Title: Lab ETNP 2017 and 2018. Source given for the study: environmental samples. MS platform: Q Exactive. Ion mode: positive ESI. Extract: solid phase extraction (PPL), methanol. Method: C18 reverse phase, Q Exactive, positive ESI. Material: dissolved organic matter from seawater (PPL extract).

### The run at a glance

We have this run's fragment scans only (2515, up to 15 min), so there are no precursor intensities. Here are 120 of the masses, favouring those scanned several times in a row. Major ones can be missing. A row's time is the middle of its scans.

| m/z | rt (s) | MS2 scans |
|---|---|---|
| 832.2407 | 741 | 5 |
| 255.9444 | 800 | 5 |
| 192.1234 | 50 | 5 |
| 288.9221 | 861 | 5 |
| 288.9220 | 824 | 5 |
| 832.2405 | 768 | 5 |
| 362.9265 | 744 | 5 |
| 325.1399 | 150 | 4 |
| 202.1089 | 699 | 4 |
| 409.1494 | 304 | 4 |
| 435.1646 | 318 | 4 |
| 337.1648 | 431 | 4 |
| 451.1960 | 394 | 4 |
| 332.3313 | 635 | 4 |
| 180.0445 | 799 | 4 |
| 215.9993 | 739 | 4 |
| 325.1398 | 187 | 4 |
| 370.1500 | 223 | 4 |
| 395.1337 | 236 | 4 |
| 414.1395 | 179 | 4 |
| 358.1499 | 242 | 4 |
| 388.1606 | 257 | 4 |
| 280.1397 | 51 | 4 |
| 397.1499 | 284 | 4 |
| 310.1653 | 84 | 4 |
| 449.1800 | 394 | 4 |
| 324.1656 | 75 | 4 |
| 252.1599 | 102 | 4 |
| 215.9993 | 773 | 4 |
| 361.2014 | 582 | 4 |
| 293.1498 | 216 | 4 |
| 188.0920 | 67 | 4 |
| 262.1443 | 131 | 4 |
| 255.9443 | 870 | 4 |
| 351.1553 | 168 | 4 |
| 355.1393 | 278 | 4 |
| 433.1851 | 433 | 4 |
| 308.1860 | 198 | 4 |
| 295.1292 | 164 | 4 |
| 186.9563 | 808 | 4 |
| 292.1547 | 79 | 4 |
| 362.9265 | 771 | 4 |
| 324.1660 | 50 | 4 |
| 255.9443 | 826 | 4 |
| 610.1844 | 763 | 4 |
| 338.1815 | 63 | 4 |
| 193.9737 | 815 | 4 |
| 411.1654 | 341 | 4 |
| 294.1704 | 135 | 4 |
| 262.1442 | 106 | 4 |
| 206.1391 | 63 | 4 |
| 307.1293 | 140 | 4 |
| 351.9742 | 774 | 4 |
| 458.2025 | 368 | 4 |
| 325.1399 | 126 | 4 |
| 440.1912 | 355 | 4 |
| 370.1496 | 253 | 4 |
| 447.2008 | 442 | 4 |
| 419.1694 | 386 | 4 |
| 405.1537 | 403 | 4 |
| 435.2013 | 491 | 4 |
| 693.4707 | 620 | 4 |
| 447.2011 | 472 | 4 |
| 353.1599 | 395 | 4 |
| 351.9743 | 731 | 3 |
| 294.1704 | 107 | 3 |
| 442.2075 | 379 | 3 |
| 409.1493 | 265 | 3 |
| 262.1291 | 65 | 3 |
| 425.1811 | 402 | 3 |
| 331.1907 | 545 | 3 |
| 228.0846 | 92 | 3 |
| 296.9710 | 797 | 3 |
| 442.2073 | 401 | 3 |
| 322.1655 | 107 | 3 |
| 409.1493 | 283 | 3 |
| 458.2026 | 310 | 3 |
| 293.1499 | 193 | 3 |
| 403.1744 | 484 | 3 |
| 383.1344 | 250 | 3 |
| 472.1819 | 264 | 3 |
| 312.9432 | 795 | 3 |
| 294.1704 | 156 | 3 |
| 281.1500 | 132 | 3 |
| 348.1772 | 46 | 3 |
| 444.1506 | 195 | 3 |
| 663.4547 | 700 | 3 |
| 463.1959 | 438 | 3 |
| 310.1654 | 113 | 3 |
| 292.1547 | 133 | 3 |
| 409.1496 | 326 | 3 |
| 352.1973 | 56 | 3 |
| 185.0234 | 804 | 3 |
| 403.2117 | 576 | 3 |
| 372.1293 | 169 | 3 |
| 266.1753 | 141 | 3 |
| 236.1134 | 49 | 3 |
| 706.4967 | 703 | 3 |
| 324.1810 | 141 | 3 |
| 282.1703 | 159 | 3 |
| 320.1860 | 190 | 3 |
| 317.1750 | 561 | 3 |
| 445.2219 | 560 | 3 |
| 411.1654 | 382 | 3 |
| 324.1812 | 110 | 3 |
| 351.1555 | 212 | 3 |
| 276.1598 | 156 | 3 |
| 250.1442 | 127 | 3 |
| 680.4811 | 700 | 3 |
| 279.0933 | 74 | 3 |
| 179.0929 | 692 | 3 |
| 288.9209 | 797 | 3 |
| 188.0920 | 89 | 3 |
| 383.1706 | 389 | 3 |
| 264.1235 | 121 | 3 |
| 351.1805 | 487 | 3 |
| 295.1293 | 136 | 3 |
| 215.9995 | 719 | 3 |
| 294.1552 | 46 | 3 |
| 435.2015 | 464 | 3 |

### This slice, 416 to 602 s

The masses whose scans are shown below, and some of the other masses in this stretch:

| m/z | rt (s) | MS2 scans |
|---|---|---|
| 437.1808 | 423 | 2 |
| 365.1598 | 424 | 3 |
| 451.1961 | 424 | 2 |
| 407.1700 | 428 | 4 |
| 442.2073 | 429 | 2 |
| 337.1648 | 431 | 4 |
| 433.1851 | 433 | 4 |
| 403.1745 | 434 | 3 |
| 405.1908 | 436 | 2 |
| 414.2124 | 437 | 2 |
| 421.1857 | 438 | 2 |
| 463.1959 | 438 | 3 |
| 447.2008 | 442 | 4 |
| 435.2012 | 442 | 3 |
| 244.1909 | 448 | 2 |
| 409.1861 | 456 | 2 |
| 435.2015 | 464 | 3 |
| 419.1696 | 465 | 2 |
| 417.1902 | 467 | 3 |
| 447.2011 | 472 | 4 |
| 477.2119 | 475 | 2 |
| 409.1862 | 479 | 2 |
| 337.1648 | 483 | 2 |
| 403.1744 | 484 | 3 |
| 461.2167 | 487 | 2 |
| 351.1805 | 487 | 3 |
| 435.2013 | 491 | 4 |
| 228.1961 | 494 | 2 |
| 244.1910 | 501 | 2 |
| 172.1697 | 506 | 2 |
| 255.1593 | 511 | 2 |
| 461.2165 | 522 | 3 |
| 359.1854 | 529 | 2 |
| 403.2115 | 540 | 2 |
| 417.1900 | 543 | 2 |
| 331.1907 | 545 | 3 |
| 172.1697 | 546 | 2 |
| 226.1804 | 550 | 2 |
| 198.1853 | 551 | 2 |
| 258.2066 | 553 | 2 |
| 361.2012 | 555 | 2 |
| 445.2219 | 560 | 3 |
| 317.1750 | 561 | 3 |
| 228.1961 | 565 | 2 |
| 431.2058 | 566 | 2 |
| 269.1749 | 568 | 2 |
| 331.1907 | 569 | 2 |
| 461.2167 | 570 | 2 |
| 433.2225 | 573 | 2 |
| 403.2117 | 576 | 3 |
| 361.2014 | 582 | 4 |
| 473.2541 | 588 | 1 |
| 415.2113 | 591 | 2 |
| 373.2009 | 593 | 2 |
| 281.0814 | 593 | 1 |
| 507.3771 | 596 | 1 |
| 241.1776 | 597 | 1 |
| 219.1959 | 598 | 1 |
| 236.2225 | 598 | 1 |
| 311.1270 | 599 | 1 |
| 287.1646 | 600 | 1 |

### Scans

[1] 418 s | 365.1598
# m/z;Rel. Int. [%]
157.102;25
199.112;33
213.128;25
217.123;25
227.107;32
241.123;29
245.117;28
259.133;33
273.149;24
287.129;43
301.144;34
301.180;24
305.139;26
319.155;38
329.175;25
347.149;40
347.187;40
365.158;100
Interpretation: Ion C19H25O7+, likely [M+H]+ of C19H24O7; structure open.
Peaks:
m/z 157.102 C12H13+
m/z 199.112 C14H15O+
m/z 213.128 C15H17O+
m/z 217.123 C14H17O2+
m/z 227.107 C15H15O2+
m/z 241.123 C16H17O2+
m/z 245.117 C15H17O3+
m/z 259.133 C16H19O3+
m/z 273.149 C17H21O3+
m/z 287.129 C17H19O4+
m/z 301.144 C18H21O4+
m/z 305.139 C17H21O5+
m/z 319.155 C18H23O5+
m/z 347.149 C19H23O6+
m/z 365.158 C19H25O7+ precursor

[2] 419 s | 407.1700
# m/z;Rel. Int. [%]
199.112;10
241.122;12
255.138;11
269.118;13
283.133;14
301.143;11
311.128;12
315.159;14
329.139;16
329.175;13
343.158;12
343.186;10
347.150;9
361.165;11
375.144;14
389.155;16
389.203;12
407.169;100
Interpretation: Ion C21H27O8+, likely [M+H]+ of C21H26O8; structure open.
Peaks:
m/z 199.112 C14H15O+
m/z 241.122 C16H17O2+
m/z 255.138 C17H19O2+
m/z 269.118 C17H17O3+
m/z 283.133 C18H19O3+
m/z 301.143 C18H21O4+
m/z 311.128 C19H19O4+
m/z 315.159 C19H23O4+
m/z 329.139 C19H21O5+
m/z 329.175 C20H25O4+
m/z 347.150 C19H23O6+
m/z 361.165 C20H25O6+
m/z 375.144 C20H23O7+
m/z 407.169 C21H27O8+ precursor

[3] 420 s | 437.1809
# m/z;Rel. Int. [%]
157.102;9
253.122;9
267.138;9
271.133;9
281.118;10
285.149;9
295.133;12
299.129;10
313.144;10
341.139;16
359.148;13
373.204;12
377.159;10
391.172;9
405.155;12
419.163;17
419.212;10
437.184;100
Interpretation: Best ion formula, uncertain: C22H29O9+.
Peaks:
m/z 157.102 C12H13+
m/z 253.122 C17H17O2+
m/z 267.138 C18H19O2+
m/z 271.133 C17H19O3+
m/z 285.149 C18H21O3+
m/z 295.133 C19H19O3+
m/z 299.129 C18H19O4+
m/z 313.144 C19H21O4+
m/z 341.139 C20H21O5+
m/z 377.159 C20H25O7+
m/z 405.155 C21H25O8+
m/z 437.184 C22H29O9+ precursor

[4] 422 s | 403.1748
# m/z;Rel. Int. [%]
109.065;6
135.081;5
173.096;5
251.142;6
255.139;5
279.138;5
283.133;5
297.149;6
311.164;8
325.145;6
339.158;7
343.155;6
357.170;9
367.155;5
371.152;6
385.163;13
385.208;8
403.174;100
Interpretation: Best ion formula, uncertain: C22H27O7+.
Peaks:
m/z 109.065 C7H9O+
m/z 135.081 C9H11O+
m/z 173.096 C12H13O+
m/z 255.139 C17H19O2+
m/z 279.138 C19H19O2+
m/z 283.133 C18H19O3+
m/z 297.149 C19H21O3+
m/z 311.164 C20H23O3+
m/z 325.145 C20H21O4+
m/z 343.155 C20H23O5+
m/z 357.170 C21H25O5+
m/z 367.155 C22H23O5+
m/z 403.174 C22H27O7+ precursor

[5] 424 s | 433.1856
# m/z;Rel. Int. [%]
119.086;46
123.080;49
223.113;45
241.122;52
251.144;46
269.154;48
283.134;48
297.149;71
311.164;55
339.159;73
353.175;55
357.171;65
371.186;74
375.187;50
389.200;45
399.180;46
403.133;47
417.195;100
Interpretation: Best ion formula, uncertain: C23H29O8+.
Peaks:
m/z 119.086 C9H11+
m/z 123.080 C8H11O+
m/z 223.113 C16H15O+
m/z 241.122 C16H17O2+
m/z 251.144 C18H19O+
m/z 269.154 C18H21O2+
m/z 283.134 C18H19O3+
m/z 297.149 C19H21O3+
m/z 311.164 C20H23O3+
m/z 339.159 C21H23O4+
m/z 353.175 C22H25O4+
m/z 357.171 C21H25O5+
m/z 371.186 C22H27O5+

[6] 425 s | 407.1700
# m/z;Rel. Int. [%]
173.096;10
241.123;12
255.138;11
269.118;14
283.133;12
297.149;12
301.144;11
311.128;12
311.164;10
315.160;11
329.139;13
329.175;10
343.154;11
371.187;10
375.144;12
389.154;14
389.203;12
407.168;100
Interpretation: Ion C21H27O8+, likely [M+H]+ of C21H26O8; structure open.
Peaks:
m/z 173.096 C12H13O+
m/z 241.123 C16H17O2+
m/z 255.138 C17H19O2+
m/z 269.118 C17H17O3+
m/z 283.133 C18H19O3+
m/z 297.149 C19H21O3+
m/z 301.144 C18H21O4+
m/z 311.128 C19H19O4+
m/z 311.164 C20H23O3+
m/z 315.160 C19H23O4+
m/z 329.139 C19H21O5+
m/z 329.175 C20H25O4+
m/z 343.154 C20H23O5+
m/z 375.144 C20H23O7+
m/z 407.168 C21H27O8+ precursor

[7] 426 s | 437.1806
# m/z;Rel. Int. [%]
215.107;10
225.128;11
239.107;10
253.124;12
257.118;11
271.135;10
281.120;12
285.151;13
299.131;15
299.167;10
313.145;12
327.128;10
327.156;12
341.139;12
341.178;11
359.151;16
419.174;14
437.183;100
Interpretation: The ion is C22H29O9+. A better scan would help confirm this.

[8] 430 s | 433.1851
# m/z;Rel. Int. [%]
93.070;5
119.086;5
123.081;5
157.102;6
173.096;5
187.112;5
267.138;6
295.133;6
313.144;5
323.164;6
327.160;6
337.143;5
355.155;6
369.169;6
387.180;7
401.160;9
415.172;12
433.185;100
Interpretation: Best ion formula, uncertain: C23H29O8+.
Peaks:
m/z 93.070 C7H9+
m/z 119.086 C9H11+
m/z 123.081 C8H11O+
m/z 157.102 C12H13+
m/z 173.096 C12H13O+
m/z 187.112 C13H15O+
m/z 267.138 C18H19O2+
m/z 295.133 C19H19O3+
m/z 313.144 C19H21O4+
m/z 323.164 C21H23O3+
m/z 327.160 C20H23O4+
m/z 337.143 C21H21O4+
m/z 355.155 C21H23O5+
m/z 387.180 C22H27O6+
m/z 401.160 C22H25O7+
m/z 433.185 C23H29O8+ precursor

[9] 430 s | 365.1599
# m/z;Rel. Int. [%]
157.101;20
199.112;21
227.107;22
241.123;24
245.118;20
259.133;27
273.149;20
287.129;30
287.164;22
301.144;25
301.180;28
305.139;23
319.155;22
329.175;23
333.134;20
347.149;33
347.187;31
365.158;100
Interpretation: Ion C19H25O7+, likely [M+H]+ of C19H24O7; structure open.
Peaks:
m/z 157.101 C12H13+
m/z 199.112 C14H15O+
m/z 227.107 C15H15O2+
m/z 241.123 C16H17O2+
m/z 245.118 C15H17O3+
m/z 259.133 C16H19O3+
m/z 273.149 C17H21O3+
m/z 287.129 C17H19O4+
m/z 287.164 C18H23O3+
m/z 301.144 C18H21O4+
m/z 305.139 C17H21O5+
m/z 319.155 C18H23O5+
m/z 333.134 C18H21O6+
m/z 347.149 C19H23O6+
m/z 365.158 C19H25O7+ precursor

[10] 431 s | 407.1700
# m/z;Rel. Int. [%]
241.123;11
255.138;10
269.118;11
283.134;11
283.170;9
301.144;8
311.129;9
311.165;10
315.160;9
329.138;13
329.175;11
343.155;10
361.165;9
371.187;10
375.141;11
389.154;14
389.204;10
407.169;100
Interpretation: Ion C21H27O8+, likely [M+H]+ of C21H26O8; structure open.
Peaks:
m/z 241.123 C16H17O2+
m/z 255.138 C17H19O2+
m/z 269.118 C17H17O3+
m/z 283.134 C18H19O3+
m/z 283.170 C19H23O2+
m/z 301.144 C18H21O4+
m/z 311.129 C19H19O4+
m/z 311.165 C20H23O3+
m/z 315.160 C19H23O4+
m/z 329.138 C19H21O5+
m/z 329.175 C20H25O4+
m/z 343.155 C20H23O5+
m/z 361.165 C20H25O6+
m/z 407.169 C21H27O8+ precursor

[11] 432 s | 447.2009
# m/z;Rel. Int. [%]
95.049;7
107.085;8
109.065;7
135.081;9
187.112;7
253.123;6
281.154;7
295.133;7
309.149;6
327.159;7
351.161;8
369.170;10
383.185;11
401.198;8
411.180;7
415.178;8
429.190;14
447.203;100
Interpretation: Best ion formula, uncertain: C24H31O8+.
Peaks:
m/z 95.049 C6H7O+
m/z 107.085 C8H11+
m/z 109.065 C7H9O+
m/z 135.081 C9H11O+
m/z 187.112 C13H15O+
m/z 253.123 C17H17O2+
m/z 281.154 C19H21O2+
m/z 295.133 C19H19O3+
m/z 309.149 C20H21O3+
m/z 351.161 C22H23O4+
m/z 369.170 C22H25O5+
m/z 383.185 C23H27O5+
m/z 401.198 C23H29O6+
m/z 411.180 C24H27O6+
m/z 447.203 C24H31O8+ precursor

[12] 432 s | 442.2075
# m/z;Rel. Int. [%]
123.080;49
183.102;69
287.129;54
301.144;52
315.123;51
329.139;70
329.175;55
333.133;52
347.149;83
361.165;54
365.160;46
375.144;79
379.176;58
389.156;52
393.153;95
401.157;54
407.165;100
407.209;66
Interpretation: Ion C21H32NO9+, likely [M+NH4]+ of C21H28O9; structure open.
Peaks:
m/z 123.080 C8H11O+
m/z 183.102 C10H15O3+
m/z 301.144 C18H21O4+
m/z 315.123 C18H19O5+
m/z 329.139 C19H21O5+
m/z 329.175 C20H25O4+
m/z 333.133 C18H21O6+
m/z 347.149 C19H23O6+
m/z 361.165 C20H25O6+
m/z 365.160 C19H25O7+
m/z 375.144 C20H23O7+
m/z 379.176 C20H27O7+

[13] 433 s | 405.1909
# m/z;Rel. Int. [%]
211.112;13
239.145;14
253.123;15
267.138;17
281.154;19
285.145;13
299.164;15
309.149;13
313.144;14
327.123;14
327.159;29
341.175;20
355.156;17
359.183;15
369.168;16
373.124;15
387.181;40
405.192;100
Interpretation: Ion C22H29O7+, likely [M+H]+ of C22H28O7; structure open.
Peaks:
m/z 211.112 C15H15O+
m/z 253.123 C17H17O2+
m/z 267.138 C18H19O2+
m/z 281.154 C19H21O2+
m/z 299.164 C19H23O3+
m/z 309.149 C20H21O3+
m/z 313.144 C19H21O4+
m/z 327.123 C19H19O5+
m/z 327.159 C20H23O4+
m/z 341.175 C21H25O4+
m/z 387.181 C22H27O6+
m/z 405.192 C22H29O7+ precursor

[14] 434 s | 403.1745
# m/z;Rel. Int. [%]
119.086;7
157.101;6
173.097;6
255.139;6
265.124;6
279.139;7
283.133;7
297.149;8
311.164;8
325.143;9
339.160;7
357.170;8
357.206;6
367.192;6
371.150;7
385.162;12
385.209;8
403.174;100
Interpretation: Reads as calcium adduct ion (CaC16H31N2O7+).

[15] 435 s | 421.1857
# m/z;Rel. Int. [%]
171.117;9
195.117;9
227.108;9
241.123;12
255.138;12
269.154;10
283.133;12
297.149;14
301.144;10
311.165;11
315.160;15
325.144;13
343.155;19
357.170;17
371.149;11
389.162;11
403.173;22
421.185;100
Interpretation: Ion C22H29O8+, likely [M+H]+ of C22H28O8; structure open.
Peaks:
m/z 171.117 C13H15+
m/z 195.117 C15H15+
m/z 241.123 C16H17O2+
m/z 255.138 C17H19O2+
m/z 269.154 C18H21O2+
m/z 283.133 C18H19O3+
m/z 297.149 C19H21O3+
m/z 301.144 C18H21O4+
m/z 311.165 C20H23O3+
m/z 315.160 C19H23O4+
m/z 325.144 C20H21O4+
m/z 343.155 C20H23O5+
m/z 357.170 C21H25O5+
m/z 371.149 C21H23O6+
m/z 421.185 C22H29O8+ precursor

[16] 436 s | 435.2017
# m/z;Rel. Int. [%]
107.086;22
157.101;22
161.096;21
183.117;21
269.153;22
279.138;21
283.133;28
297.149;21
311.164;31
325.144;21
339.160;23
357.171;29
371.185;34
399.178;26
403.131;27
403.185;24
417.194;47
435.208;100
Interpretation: Ion C23H31O8+, likely [M+H]+ of C23H30O8; structure open.
Peaks:
m/z 107.086 C8H11+
m/z 157.101 C12H13+
m/z 161.096 C11H13O+
m/z 183.117 C14H15+
m/z 283.133 C18H19O3+
m/z 297.149 C19H21O3+
m/z 311.164 C20H23O3+
m/z 325.144 C20H21O4+
m/z 339.160 C21H23O4+
m/z 357.171 C21H25O5+
m/z 371.185 C22H27O5+

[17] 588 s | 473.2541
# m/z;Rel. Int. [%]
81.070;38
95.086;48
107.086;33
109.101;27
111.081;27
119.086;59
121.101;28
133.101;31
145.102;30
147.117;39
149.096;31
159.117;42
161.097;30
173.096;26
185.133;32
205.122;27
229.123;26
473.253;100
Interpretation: The ion is C27H37O7+.
Peaks:
m/z 81.070 C6H9+
m/z 95.086 C7H11+
m/z 107.086 C8H11+
m/z 109.101 C8H13+
m/z 111.081 C7H11O+
m/z 119.086 C9H11+
m/z 121.101 C9H13+
m/z 133.101 C10H13+
m/z 145.102 C11H13+
m/z 147.117 C11H15+
m/z 149.096 C10H13O+
m/z 159.117 C12H15+
m/z 161.097 C11H13O+
m/z 173.096 C12H13O+
m/z 185.133 C14H17+
m/z 205.122 C13H17O2+
m/z 229.123 C15H17O2+
m/z 473.253 C27H37O7+ precursor

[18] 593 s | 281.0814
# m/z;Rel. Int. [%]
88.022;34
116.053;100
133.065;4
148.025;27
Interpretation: Ion C10H21N2OS3+, likely [M+H]+ of C10H20N2OS3; structure open.
Structure candidates for C10H20N2OS3 [M+H]+, most likely first:
S-(diethylcarbamothioylsulfanyl) N,N-diethylcarbamothioate, CCN(CC)C(=O)SSC(=S)N(CC)CC 27%
other 73%
Peaks:
m/z 88.022 C3H6NS+
m/z 116.053 C5H10NS+
m/z 133.065 C9H9O+
m/z 148.025 C5H10NS2+

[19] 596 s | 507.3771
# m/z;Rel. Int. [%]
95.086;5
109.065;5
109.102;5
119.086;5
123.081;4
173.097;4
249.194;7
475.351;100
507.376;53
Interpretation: Ion C27H52N2NaO5+, likely [M+Na]+ of C27H52N2O5; structure open.
Peaks:
m/z 95.086 C7H11+
m/z 109.065 C7H9O+
m/z 109.102 C8H13+
m/z 119.086 C9H11+
m/z 123.081 C8H11O+
m/z 173.097 C12H13O+
m/z 249.194 C13H26N2NaO+
m/z 475.351 C26H48N2NaO4+
m/z 507.376 C27H52N2NaO5+ precursor

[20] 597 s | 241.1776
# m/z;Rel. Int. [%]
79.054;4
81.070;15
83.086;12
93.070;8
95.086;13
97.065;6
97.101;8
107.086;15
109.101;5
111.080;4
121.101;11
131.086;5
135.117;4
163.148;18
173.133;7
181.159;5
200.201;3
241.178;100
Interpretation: Ion C12H26NaO3+, likely [M+Na]+ of C12H26O3; structure open. This ion alone may not settle the call.
Peaks:
m/z 79.054 C6H7+
m/z 81.070 C6H9+
m/z 83.086 C6H11+
m/z 93.070 C7H9+
m/z 95.086 C7H11+
m/z 97.065 C6H9O+
m/z 97.101 C7H13+
m/z 107.086 C8H11+
m/z 109.101 C8H13+
m/z 111.080 C7H11O+
m/z 121.101 C9H13+
m/z 135.117 C10H15+
m/z 163.148 C12H19+
m/z 181.159 C12H21O+
m/z 241.178 C12H26NaO3+ precursor

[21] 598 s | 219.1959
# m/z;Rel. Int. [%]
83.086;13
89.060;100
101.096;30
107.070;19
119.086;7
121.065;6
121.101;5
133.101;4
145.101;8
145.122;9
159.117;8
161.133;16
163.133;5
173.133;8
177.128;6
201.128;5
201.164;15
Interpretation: Elutes with scan 20, and the two masses fit one molecule, C12H26O3, as [M+Na]+ there and [M+H]+ here. Tentatively 1-[2-(2-butoxyethoxy)ethoxy]butane, CCCCOCCOCCOCCCC or a related isomer (C12H26O3, [M+H]+).
Peaks:
m/z 83.086 C6H11+
m/z 101.096 C6H13O+
m/z 107.070 C4H11O3+
m/z 121.101 C9H13+
m/z 145.122 C8H17O2+
m/z 163.133 C8H19O3+

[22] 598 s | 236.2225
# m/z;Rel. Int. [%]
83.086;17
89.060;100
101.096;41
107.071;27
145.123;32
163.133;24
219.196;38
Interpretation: Elutes with scan 21, and together they fit one molecule, C12H26O3, as [M+H]+ there and [M+NH4]+ here. Likely 1-[2-(2-butoxyethoxy)ethoxy]butane, CCCCOCCOCCOCCCC (C12H26O3, [M+NH4]+).
Structure candidates for C12H26O3 [M+NH4]+, most likely first:
1-[2-(2-butoxyethoxy)ethoxy]butane, CCCCOCCOCCOCCCC 80%
other 20%
Peaks:
m/z 83.086 C6H11+
m/z 101.096 C6H13O+
m/z 107.071 C4H11O3+
m/z 163.133 C8H19O3+
m/z 219.196 C12H27O3+

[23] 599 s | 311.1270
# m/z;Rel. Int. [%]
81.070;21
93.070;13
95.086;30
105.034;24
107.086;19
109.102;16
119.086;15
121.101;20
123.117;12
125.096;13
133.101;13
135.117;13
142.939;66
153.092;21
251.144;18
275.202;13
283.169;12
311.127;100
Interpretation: Best ion formula, uncertain: C19H19O4+. Possibly formed in the source.
Peaks:
m/z 81.070 C6H9+
m/z 93.070 C7H9+
m/z 95.086 C7H11+
m/z 105.034 C7H5O+
m/z 107.086 C8H11+
m/z 109.102 C8H13+
m/z 119.086 C9H11+
m/z 121.101 C9H13+
m/z 125.096 C8H13O+
m/z 133.101 C10H13+
m/z 153.092 C9H13O2+
m/z 311.127 C19H19O4+ precursor

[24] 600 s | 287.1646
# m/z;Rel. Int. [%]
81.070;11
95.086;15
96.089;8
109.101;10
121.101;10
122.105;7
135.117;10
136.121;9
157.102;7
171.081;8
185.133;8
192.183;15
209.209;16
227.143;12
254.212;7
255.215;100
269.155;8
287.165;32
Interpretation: The ion is C18H23O3+. Much of the strong signal is not assigned to this ion.

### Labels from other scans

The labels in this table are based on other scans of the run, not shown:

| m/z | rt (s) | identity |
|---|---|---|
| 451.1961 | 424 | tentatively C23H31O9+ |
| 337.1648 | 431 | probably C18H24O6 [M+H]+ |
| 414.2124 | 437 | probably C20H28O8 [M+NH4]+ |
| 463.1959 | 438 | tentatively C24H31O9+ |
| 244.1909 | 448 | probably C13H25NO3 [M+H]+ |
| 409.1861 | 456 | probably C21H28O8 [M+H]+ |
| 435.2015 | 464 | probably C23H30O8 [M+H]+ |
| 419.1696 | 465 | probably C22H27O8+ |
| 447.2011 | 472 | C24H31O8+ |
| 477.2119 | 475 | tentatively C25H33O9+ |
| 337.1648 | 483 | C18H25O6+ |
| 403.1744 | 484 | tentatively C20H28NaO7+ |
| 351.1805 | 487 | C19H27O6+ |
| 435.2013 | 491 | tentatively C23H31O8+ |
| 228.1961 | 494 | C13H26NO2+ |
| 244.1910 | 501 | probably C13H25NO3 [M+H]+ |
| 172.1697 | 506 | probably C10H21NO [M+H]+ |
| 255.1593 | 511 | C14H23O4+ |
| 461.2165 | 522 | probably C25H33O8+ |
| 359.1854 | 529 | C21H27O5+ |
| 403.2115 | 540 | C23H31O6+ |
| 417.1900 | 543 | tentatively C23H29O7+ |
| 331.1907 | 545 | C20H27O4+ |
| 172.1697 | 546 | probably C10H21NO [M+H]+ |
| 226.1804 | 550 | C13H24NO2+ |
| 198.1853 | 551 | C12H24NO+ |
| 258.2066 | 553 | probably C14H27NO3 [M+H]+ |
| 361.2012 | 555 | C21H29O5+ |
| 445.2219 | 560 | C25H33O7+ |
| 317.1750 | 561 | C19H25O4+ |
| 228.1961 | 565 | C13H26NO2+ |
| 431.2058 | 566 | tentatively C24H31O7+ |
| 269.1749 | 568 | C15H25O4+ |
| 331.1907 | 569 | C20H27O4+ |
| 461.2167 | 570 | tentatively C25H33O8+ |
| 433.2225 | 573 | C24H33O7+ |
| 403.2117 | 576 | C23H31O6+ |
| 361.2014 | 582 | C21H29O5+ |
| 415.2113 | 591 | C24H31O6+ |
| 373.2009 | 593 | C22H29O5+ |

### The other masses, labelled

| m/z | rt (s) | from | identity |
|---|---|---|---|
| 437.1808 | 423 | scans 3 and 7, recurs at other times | tentatively C22H29O9+ (perhaps background, or a peak's tail) |
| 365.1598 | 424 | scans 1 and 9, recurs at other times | probably C19H24O7 [M+H]+ (perhaps background, or a peak's tail) |
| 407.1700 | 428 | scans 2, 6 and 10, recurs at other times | probably C21H26O8 [M+H]+ (perhaps background, or a peak's tail) |
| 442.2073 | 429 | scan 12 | probably C21H28O9 [M+NH4]+ |
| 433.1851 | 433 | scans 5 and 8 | tentatively C23H29O8+ |
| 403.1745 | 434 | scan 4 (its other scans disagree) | tentatively C22H27O7+ |
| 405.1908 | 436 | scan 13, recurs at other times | probably C22H28O7 [M+H]+ (perhaps background, or a peak's tail) |
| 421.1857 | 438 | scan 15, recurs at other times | probably C22H28O8 [M+H]+ (perhaps background, or a peak's tail) |
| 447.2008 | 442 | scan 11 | tentatively C24H31O8+ |
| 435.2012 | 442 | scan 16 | probably C23H30O8 [M+H]+ |
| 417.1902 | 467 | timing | probably [M+H-H2O]+ of the molecule that gives 435.2015 (C23H30O8) |
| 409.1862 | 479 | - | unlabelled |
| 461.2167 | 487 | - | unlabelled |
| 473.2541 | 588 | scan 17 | C27H37O7+ |
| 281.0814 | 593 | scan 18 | probably C10H20N2OS3 [M+H]+ |
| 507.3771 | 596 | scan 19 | probably C27H52N2O5 [M+Na]+ |
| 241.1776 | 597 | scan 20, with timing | probably [M+Na]+ of the molecule that gives 236.2225 (likely 1-[2-(2-butoxyethoxy)ethoxy]butane), usually a lab contaminant |
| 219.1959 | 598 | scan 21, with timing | probably [M+H]+ of the molecule that gives 236.2225 (likely 1-[2-(2-butoxyethoxy)ethoxy]butane), usually a lab contaminant |
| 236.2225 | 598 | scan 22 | likely 1-[2-(2-butoxyethoxy)ethoxy]butane, C12H26O3 [M+NH4]+, usually a lab contaminant |
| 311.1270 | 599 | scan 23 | tentatively C19H19O4+ |
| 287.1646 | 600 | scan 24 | probably C18H23O3+ (the spectrum may be mixed) |

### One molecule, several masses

- At 464 s, 2 masses probably come from one molecule, C23H30O8: 435.2015 [M+H]+ and 417.1902 [M+H-H2O]+.
- At 598 s, 3 masses probably come from one molecule, likely 1-[2-(2-butoxyethoxy)ethoxy]butane (C12H26O3), usually a lab contaminant: 236.2225 [M+NH4]+, 219.1959 [M+H]+ and 241.1776 [M+Na]+.